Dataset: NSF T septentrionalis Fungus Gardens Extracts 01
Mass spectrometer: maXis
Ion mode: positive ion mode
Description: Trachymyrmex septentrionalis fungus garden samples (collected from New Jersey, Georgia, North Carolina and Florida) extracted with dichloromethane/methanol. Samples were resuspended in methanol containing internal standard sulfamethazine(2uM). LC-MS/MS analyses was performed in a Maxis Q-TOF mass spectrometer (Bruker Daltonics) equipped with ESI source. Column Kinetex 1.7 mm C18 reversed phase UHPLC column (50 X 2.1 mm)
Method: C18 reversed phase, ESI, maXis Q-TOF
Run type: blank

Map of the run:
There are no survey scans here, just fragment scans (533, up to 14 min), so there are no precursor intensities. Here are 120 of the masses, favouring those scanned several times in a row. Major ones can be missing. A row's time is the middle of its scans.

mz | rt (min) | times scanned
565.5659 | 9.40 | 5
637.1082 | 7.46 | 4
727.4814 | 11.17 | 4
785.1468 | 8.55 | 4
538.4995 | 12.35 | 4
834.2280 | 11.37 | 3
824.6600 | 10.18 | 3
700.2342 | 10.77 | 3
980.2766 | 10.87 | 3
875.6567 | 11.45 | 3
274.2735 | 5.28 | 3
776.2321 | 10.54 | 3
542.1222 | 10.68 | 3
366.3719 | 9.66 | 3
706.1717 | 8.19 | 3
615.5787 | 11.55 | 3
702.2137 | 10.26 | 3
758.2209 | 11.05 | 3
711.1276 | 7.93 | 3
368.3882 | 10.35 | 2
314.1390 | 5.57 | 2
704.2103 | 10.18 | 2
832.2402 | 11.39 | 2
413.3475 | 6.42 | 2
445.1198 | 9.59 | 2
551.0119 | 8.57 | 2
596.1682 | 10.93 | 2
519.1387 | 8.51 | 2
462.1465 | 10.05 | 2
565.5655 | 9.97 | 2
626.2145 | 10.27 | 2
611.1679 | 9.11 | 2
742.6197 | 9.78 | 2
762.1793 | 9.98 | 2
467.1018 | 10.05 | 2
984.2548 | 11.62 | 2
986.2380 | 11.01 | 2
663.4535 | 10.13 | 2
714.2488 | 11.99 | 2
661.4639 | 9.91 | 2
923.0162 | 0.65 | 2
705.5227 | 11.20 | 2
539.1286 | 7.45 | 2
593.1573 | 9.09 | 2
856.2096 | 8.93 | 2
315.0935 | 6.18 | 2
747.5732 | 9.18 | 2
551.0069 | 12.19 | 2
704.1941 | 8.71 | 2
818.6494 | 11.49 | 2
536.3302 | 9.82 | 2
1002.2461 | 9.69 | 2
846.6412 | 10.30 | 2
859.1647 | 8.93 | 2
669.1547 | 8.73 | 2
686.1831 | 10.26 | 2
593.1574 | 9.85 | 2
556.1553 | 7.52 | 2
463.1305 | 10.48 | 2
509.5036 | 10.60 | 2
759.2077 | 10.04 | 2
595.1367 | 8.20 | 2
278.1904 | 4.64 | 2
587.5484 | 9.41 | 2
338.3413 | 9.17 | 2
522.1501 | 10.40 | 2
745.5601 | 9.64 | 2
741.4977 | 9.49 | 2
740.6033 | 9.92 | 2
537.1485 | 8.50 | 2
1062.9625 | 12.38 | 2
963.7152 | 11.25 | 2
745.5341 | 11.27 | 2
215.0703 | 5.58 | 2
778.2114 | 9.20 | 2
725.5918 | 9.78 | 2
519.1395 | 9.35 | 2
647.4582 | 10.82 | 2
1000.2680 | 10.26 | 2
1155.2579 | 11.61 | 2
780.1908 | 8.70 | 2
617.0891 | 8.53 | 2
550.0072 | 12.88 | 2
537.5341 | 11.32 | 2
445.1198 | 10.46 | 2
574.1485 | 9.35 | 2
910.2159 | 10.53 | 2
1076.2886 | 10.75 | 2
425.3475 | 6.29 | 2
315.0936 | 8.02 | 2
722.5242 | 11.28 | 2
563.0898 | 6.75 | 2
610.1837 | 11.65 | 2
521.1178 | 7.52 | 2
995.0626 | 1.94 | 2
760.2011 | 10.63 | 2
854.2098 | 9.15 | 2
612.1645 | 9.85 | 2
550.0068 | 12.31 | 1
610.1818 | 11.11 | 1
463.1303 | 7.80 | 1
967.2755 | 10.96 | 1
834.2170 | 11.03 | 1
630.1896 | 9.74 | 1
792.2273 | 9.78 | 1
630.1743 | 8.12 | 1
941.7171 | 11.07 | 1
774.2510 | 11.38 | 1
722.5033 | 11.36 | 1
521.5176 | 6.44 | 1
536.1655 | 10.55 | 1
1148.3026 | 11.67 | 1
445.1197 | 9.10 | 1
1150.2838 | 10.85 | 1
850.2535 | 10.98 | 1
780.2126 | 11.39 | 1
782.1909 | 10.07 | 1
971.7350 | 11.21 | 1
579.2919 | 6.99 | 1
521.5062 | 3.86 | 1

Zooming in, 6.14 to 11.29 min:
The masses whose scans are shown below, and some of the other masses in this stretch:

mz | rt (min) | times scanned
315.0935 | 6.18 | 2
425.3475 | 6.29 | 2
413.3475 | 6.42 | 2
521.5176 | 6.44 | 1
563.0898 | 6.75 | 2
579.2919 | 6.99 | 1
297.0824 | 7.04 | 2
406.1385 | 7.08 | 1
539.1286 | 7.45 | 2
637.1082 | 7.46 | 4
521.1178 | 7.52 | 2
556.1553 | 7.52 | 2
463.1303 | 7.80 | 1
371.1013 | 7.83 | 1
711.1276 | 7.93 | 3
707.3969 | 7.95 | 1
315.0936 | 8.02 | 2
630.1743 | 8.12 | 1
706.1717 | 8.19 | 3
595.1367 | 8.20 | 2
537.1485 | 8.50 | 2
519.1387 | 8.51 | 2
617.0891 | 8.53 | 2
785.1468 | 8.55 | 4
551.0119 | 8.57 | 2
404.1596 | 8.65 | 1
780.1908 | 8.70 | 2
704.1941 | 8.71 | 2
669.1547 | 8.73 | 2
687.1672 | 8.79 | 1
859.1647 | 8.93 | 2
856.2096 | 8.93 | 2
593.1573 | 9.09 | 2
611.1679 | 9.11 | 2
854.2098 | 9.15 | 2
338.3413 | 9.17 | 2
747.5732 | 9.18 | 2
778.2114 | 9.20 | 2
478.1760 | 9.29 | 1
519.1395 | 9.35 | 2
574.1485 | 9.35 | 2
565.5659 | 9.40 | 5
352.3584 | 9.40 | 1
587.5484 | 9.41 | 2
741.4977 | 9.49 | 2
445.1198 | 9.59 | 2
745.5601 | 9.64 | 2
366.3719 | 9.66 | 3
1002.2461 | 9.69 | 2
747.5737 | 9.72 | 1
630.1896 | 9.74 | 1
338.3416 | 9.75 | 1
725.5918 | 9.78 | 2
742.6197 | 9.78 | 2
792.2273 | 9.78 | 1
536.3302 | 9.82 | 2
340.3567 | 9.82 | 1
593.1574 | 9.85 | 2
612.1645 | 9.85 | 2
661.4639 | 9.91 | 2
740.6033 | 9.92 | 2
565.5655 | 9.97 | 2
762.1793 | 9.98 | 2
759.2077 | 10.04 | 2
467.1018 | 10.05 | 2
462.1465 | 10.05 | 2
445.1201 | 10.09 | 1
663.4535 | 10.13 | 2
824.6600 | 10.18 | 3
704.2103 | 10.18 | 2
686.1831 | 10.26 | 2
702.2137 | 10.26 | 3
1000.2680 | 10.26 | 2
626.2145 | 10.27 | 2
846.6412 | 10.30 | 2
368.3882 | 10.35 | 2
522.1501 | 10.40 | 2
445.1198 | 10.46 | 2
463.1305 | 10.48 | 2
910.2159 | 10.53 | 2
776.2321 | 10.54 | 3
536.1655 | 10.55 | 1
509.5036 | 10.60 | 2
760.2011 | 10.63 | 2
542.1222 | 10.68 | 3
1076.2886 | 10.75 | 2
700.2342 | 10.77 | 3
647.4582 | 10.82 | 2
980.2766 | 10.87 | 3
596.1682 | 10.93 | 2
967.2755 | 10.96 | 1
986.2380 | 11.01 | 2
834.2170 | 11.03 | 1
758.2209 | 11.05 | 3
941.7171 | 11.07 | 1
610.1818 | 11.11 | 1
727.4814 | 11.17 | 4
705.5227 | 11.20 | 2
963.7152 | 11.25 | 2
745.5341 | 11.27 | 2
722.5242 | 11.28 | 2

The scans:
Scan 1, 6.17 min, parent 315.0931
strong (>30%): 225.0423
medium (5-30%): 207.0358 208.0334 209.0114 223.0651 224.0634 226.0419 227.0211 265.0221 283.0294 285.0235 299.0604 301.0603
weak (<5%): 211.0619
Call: Reads as siloxane background ion.

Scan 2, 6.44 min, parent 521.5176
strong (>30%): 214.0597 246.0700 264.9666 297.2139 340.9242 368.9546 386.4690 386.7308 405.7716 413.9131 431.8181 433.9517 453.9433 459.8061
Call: Reads as inorganic or metal-containing ion.

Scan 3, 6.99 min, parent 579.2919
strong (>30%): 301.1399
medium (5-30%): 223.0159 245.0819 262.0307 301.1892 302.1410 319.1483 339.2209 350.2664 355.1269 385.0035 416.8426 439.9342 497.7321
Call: Best ion formula, uncertain: C32H44NaO8+. A better scan would help confirm this.
Assigned peaks:
- 301.1399 = C16H22NaO4+

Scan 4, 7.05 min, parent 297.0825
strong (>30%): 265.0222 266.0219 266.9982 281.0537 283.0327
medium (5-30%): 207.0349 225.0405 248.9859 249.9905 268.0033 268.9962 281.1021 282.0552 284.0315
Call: Reads as siloxane background ion. A better scan would help confirm this.

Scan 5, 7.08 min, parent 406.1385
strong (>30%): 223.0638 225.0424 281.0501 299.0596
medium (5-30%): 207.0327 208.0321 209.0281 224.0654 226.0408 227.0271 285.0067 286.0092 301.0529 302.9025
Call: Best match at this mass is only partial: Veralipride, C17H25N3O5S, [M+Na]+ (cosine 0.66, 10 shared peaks). No confident formula.

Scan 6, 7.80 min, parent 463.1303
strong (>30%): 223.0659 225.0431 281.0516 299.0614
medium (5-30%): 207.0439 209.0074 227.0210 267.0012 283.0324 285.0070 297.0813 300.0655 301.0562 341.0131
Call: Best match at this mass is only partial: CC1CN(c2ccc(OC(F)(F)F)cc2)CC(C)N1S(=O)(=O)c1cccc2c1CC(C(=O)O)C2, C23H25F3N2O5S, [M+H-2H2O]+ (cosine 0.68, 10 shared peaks). No confident formula.

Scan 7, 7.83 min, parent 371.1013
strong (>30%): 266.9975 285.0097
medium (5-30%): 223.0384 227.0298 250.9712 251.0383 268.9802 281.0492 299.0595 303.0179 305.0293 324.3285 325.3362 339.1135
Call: Reads as siloxane background ion. A better scan would help confirm this.

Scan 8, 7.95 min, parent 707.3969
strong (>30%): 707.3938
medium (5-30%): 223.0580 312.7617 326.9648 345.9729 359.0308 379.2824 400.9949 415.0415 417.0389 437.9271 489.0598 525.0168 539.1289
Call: Best ion formula, uncertain: C36H60NaO12+. This ion alone may not settle the call.

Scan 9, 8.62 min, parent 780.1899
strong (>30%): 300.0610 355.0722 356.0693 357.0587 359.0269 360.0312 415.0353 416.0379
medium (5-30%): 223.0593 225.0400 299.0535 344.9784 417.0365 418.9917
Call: Reads as siloxane background ion. A better scan would help confirm this.

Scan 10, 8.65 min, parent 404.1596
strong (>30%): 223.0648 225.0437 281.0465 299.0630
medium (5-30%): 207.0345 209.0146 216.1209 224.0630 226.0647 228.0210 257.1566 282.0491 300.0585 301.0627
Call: Reads as siloxane background ion.

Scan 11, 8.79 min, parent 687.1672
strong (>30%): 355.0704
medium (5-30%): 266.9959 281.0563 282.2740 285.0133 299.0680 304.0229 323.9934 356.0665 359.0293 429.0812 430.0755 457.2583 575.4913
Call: Best ion formula, uncertain: C34H32NaO14+. A better scan would help confirm this.

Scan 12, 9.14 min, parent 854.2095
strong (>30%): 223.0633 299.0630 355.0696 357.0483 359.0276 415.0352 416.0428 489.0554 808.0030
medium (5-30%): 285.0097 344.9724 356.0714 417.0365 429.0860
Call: Reads as siloxane background ion.

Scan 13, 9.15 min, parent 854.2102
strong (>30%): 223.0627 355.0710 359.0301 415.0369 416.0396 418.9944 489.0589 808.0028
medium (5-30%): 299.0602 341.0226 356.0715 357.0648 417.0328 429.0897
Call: Reads as siloxane background ion.

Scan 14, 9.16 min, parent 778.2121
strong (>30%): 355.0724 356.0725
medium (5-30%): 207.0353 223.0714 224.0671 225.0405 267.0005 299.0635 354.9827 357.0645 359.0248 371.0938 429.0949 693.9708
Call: Reads as siloxane background ion. A better scan would help confirm this.

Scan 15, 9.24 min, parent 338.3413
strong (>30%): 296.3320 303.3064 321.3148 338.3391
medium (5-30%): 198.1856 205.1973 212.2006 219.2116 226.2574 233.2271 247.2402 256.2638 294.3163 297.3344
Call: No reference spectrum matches. No confident formula. Losses from the precursor: NH3 to 321.3148, C2H2O to 296.3320.

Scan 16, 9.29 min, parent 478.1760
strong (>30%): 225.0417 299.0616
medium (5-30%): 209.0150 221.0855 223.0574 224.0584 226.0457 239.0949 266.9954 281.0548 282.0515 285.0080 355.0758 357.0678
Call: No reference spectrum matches. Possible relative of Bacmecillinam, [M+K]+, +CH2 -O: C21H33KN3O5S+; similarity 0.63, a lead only. No confident formula.

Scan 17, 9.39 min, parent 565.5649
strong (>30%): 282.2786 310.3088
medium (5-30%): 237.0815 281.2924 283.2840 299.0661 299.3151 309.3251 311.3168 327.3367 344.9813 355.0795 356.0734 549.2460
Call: [M+H]+ of C36H72N2O2; probably N-[2-(hexadecanoylamino)ethyl]octadecanamide, CCCCCCCCCCCCCCCCCC(=O)NCCNC(=O)CCCCCCCCCCCCCCC or a near isomer. Class: Fatty Acyls. A better scan would help confirm this.
Assigned peaks:
- 327.3367 = C20H43N2O+
- 310.3088 = C20H40NO+
- 309.3251 = C20H41N2+
- 282.2786 = C18H36NO+

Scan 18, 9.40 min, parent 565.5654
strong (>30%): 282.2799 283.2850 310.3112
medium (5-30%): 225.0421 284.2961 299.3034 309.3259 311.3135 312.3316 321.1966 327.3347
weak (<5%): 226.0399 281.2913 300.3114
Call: [M+H]+ of C36H72N2O2; probably N-[2-(hexadecanoylamino)ethyl]octadecanamide, CCCCCCCCCCCCCCCCCC(=O)NCCNC(=O)CCCCCCCCCCCCCCC or a near isomer. Class: Fatty Acyls. A better scan would help confirm this.
Assigned peaks:
- 310.3112 = C20H40NO+
- 309.3259 = C20H41N2+
- 282.2799 = C18H36NO+

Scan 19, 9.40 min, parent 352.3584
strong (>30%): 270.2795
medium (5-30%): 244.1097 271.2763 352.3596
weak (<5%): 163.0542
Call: Ion C23H46NO+, likely [M+H]+ of C23H45NO; structure open. A better scan would help confirm this.
Possible structures for C23H45NO [M+H]+ (probability):
- N-cyclohexylheptadecanamide, CCCCCCCCCCCCCCCCC(=O)NC1CCCCC1, p=0.20
- CCCCCCCCCCCCCCCC(=O)N(C)C1CCCCC1 (in silico), p=0.03
- other, p=0.77
Assigned peaks:
- 352.3596 = precursor
- 270.2795 = C17H36NO+ (loss of C6H10)

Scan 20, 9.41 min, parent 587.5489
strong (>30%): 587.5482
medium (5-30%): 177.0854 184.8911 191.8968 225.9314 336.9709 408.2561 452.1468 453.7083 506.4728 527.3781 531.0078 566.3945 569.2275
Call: Elutes with scan 17, and together they fit one molecule, C36H72N2O2, as [M+H]+ there and [M+Na]+ here. The ion is then C36H72N2NaO2+.

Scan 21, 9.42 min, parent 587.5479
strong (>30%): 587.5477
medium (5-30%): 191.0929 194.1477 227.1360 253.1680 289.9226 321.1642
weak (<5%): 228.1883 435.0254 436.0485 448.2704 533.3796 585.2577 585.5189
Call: Comes out with scan 17, and together they fit one molecule, C36H72N2O2, as [M+H]+ there and [M+Na]+ here. The ion is then C36H72N2NaO2+.

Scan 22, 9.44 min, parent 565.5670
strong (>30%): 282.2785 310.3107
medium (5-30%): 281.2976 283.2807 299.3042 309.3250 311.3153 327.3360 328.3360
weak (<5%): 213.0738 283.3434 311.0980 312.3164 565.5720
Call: [M+H]+ of C36H72N2O2; probably N-[2-(hexadecanoylamino)ethyl]octadecanamide, CCCCCCCCCCCCCCCCCC(=O)NCCNC(=O)CCCCCCCCCCCCCCC or a near isomer. Class: Fatty Acyls. A better scan would help confirm this.
Assigned peaks:
- 565.5720 = precursor
- 327.3360 = C20H43N2O+
- 310.3107 = C20H40NO+
- 309.3250 = C20H41N2+
- 299.3042 = C18H39N2O+
- 282.2785 = C18H36NO+

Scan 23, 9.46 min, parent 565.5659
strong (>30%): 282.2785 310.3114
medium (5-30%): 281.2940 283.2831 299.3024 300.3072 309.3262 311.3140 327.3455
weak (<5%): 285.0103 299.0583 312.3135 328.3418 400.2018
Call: [M+H]+ of C36H72N2O2; probably N-[2-(hexadecanoylamino)ethyl]octadecanamide, CCCCCCCCCCCCCCCCCC(=O)NCCNC(=O)CCCCCCCCCCCCCCC or a near isomer. Class: Fatty Acyls. A better scan would help confirm this.
Assigned peaks:
- 310.3114 = C20H40NO+
- 309.3262 = C20H41N2+
- 282.2785 = C18H36NO+
- 281.2940 = C18H37N2+

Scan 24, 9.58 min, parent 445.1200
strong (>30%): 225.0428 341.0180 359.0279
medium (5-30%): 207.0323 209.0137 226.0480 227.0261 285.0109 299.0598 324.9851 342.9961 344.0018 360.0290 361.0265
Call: Reads as siloxane background ion.

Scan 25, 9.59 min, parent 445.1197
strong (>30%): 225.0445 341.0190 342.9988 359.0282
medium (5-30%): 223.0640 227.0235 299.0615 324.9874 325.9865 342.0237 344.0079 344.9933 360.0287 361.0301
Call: Reads as siloxane background ion.

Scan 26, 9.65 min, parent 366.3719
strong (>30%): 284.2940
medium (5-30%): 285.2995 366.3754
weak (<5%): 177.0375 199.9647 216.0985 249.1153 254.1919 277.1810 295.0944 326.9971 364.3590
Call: Ion C24H48NO+, likely [M+H]+ of C24H47NO; structure open. A better scan would help confirm this.
Possible structures for C24H47NO [M+H]+ (probability):
- N-cyclohexyloctadecanamide, CCCCCCCCCCCCCCCCCC(=O)NC1CCCCC1, p=0.43
- other, p=0.57
Assigned peaks:
- 366.3754 = precursor
- 284.2940 = C18H38NO+ (loss of C6H10)

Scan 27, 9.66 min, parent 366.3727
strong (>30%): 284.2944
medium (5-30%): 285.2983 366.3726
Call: Tentatively N-cyclohexyloctadecanamide, CCCCCCCCCCCCCCCCCC(=O)NC1CCCCC1 or a related isomer (C24H47NO, [M+H]+).
Assigned peaks:
- 366.3726 = precursor
- 284.2944 = C18H38NO+ (loss of C6H10)

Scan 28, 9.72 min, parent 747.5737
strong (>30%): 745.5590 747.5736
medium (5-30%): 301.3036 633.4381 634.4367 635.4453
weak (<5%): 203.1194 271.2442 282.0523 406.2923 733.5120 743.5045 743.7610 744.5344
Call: Best ion formula, uncertain: C43H80NaO8+. This ion alone may not settle the call.

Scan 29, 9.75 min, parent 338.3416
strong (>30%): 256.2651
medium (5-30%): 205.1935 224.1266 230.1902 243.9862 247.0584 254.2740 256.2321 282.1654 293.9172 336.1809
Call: The ion is C22H44NO+. A better scan would help confirm this.

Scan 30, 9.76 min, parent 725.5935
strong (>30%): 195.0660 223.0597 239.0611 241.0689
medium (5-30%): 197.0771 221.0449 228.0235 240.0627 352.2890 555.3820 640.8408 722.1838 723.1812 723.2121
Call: Best ion formula, uncertain: C43H81O8+. This ion alone may not settle the call. Some main peaks are unassigned, so the spectrum may be mixed.

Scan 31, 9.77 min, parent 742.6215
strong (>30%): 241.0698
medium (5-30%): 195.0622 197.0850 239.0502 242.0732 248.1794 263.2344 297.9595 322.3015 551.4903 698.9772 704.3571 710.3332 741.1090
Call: Best ion formula, uncertain: C43H84NO8+. A better scan would help confirm this.

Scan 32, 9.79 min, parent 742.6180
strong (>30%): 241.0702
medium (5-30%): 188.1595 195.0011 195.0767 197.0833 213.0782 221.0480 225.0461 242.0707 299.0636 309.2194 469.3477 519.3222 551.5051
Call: Best ion formula, uncertain: C43H84NO8+.
Assigned peaks:
- 551.5051 = C35H67O4+
- 241.0702 = C11H13O6+
- 197.0833 = C13H11NO+•

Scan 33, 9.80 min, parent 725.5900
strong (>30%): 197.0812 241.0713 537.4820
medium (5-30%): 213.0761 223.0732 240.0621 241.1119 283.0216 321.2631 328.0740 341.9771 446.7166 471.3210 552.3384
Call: Best ion formula, uncertain: C43H81O8+. This ion alone may not settle the call.

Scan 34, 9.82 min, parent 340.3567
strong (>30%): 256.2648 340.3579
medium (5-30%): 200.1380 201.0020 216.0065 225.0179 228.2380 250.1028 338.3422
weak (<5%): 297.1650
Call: The ion is C22H46NO+. A better scan would help confirm this.

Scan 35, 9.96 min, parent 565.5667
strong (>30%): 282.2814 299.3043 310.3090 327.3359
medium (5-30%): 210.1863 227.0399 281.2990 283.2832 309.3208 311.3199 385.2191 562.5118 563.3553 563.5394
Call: Best ion formula, uncertain: C36H73N2O2+. The call may need more than this one scan.

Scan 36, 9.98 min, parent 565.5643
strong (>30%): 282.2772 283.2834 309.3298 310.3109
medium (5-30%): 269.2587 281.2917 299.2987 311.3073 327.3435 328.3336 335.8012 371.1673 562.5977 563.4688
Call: Best ion formula, uncertain: C36H73N2O2+. The call may need more than this one scan.

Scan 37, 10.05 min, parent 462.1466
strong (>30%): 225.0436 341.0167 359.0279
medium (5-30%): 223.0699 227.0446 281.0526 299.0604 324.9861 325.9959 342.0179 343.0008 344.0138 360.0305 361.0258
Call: Reads as siloxane background ion.

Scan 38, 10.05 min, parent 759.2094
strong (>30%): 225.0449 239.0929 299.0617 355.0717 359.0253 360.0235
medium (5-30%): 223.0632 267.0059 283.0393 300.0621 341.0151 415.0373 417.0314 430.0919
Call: Reads as siloxane background ion.

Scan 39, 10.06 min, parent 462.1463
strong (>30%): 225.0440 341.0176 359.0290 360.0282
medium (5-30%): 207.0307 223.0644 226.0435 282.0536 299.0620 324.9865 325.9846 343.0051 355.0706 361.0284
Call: Reads as siloxane background ion.

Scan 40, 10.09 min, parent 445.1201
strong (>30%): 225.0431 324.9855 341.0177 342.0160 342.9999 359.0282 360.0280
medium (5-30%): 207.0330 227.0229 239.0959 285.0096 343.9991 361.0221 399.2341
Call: Reads as siloxane background ion.

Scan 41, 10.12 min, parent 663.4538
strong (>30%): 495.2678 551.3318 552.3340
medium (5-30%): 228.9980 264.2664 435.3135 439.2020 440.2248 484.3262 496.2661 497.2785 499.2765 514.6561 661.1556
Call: Tentatively Tris(2,4-di-tert-butylphenyl)phosphate, CC(C)(C)c1ccc(OP(=O)(Oc2ccc(C(C)(C)C)cc2C(C)(C)C)Oc2ccc(C(C)(C)C)cc2C(C)(C)C)c(C(C)(C)C)c1 or a related isomer (C42H63O4P, [M+H]+).

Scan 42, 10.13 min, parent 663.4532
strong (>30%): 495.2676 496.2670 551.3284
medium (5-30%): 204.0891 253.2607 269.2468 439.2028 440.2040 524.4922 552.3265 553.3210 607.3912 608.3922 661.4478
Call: [M+H]+ of C42H63O4P; probably Tris(2,4-di-tert-butylphenyl)phosphate, CC(C)(C)c1ccc(OP(=O)(Oc2ccc(C(C)(C)C)cc2C(C)(C)C)Oc2ccc(C(C)(C)C)cc2C(C)(C)C)c(C(C)(C)C)c1 or a near isomer. Class: Organic phosphoric acids and derivatives.
Possible structures for C42H63O4P [M+H]+ (probability):
- Tris(2,4-di-tert-butylphenyl)phosphate, CC(C)(C)c1ccc(OP(=O)(Oc2ccc(C(C)(C)C)cc2C(C)(C)C)Oc2ccc(C(C)(C)C)cc2C(C)(C)C)c(C(C)(C)C)c1, p=0.40
- other, p=0.60
Assigned peaks:
- 607.3912 = C38H56O4P+ (loss of C4H8)
- 551.3284 = C34H48O4P+
- 495.2676 = C30H40O4P+
- 439.2028 = C26H32O4P+

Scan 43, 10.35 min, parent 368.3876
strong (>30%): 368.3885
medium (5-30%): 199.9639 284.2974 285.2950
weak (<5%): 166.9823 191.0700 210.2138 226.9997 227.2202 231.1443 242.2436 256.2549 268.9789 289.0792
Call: Best ion formula, uncertain: C24H50NO+. A better scan would help confirm this.

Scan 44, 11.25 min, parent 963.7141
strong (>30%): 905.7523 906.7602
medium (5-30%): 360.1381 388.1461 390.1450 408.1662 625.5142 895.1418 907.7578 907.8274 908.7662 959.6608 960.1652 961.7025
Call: Best ion formula, uncertain: C55H100N2O9P+. Some main peaks are unassigned, so the spectrum may be mixed.

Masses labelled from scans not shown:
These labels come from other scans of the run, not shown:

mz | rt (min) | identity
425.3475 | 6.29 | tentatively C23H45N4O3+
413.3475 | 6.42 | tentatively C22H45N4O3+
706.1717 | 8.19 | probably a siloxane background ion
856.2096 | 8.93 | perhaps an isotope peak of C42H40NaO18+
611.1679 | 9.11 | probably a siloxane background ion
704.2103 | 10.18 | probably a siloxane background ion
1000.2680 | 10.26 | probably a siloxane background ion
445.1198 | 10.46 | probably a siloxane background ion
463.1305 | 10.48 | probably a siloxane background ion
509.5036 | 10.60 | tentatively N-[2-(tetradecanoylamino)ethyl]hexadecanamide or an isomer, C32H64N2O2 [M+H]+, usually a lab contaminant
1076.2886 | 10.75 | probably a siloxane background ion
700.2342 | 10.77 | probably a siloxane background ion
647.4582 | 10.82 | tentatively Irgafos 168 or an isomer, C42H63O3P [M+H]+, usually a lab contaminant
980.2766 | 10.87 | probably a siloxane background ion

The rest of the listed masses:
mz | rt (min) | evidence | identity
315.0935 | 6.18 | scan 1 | probably a siloxane background ion
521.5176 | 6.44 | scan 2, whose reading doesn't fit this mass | unlabelled
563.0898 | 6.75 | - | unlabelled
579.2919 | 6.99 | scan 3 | tentatively C32H44NaO8+
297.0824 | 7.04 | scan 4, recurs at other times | probably a siloxane background ion (perhaps background, or a peak's tail)
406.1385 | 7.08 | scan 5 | unlabelled
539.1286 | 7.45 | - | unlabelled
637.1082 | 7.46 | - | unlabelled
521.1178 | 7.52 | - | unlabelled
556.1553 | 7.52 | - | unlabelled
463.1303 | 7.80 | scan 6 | unlabelled
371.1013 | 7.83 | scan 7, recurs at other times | probably a siloxane background ion (perhaps background, or a peak's tail)
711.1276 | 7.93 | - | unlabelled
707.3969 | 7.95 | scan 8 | tentatively C36H60NaO12+
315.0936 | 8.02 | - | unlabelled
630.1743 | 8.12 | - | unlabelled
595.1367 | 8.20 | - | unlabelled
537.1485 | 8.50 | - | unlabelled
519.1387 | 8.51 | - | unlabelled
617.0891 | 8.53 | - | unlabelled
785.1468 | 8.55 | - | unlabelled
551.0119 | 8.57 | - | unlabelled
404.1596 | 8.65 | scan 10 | probably a siloxane background ion
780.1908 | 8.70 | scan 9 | probably a siloxane background ion
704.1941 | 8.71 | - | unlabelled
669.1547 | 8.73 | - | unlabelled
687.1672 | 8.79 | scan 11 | tentatively C34H32NaO14+
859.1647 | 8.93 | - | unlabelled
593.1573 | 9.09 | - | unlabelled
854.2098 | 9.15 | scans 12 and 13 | probably a siloxane background ion
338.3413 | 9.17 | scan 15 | unlabelled
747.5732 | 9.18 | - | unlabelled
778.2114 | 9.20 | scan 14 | probably a siloxane background ion
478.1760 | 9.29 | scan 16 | unlabelled
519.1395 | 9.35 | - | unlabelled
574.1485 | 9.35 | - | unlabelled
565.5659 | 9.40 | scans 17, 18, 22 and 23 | likely N-[2-(hexadecanoylamino)ethyl]octadecanamide or an isomer, C36H72N2O2 [M+H]+, usually a lab contaminant
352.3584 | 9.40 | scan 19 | probably C23H45NO [M+H]+
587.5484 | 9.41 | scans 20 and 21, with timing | probably [M+Na]+ of the molecule that gives 565.5659 (likely N-[2-(hexadecanoylamino)ethyl]octadecanamide or an isomer), usually a lab contaminant
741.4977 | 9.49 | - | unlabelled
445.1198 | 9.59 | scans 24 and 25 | probably a siloxane background ion
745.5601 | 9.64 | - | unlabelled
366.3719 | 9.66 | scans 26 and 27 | tentatively N-cyclohexyloctadecanamide or an isomer, C24H47NO [M+H]+, usually a lab contaminant
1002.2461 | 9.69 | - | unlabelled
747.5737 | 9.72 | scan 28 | tentatively C43H80NaO8+
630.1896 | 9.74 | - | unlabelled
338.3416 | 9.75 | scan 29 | probably C22H44NO+
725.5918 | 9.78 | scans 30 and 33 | tentatively C43H81O8+ (the spectrum may be mixed)
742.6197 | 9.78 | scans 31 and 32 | tentatively C43H84NO8+
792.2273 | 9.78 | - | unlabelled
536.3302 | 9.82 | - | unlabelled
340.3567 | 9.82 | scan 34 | probably C22H46NO+
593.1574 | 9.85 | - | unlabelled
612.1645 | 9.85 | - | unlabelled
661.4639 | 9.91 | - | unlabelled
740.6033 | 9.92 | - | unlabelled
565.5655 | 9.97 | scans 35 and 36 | tentatively C36H73N2O2+
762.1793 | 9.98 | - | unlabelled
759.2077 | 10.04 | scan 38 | probably a siloxane background ion
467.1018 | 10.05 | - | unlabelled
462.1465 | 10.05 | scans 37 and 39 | probably a siloxane background ion
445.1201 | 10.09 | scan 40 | probably a siloxane background ion
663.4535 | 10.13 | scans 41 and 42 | likely Tris(2,4-di-tert-butylphenyl)phosphate or an isomer, C42H63O4P [M+H]+, usually a lab contaminant
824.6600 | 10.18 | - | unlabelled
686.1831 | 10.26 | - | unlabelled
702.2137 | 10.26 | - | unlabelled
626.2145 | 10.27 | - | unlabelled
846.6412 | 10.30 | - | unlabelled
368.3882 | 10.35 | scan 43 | tentatively C24H50NO+
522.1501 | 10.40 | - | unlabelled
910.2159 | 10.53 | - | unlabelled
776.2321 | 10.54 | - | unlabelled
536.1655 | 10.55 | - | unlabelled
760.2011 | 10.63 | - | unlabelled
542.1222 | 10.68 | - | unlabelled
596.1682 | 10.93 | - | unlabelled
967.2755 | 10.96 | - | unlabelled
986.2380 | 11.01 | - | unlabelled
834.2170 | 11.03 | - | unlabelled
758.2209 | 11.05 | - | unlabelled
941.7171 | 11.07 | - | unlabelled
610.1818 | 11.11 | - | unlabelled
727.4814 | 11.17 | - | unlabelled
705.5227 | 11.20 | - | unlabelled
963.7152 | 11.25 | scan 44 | tentatively C55H100N2O9P+ (the spectrum may be mixed)
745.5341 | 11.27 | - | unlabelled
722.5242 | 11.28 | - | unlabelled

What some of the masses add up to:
- At 9.40 min, 2 masses probably come from one molecule, likely N-[2-(hexadecanoylamino)ethyl]octadecanamide or an isomer (C36H72N2O2), usually a lab contaminant: 565.5659 [M+H]+ and 587.5484 [M+Na]+.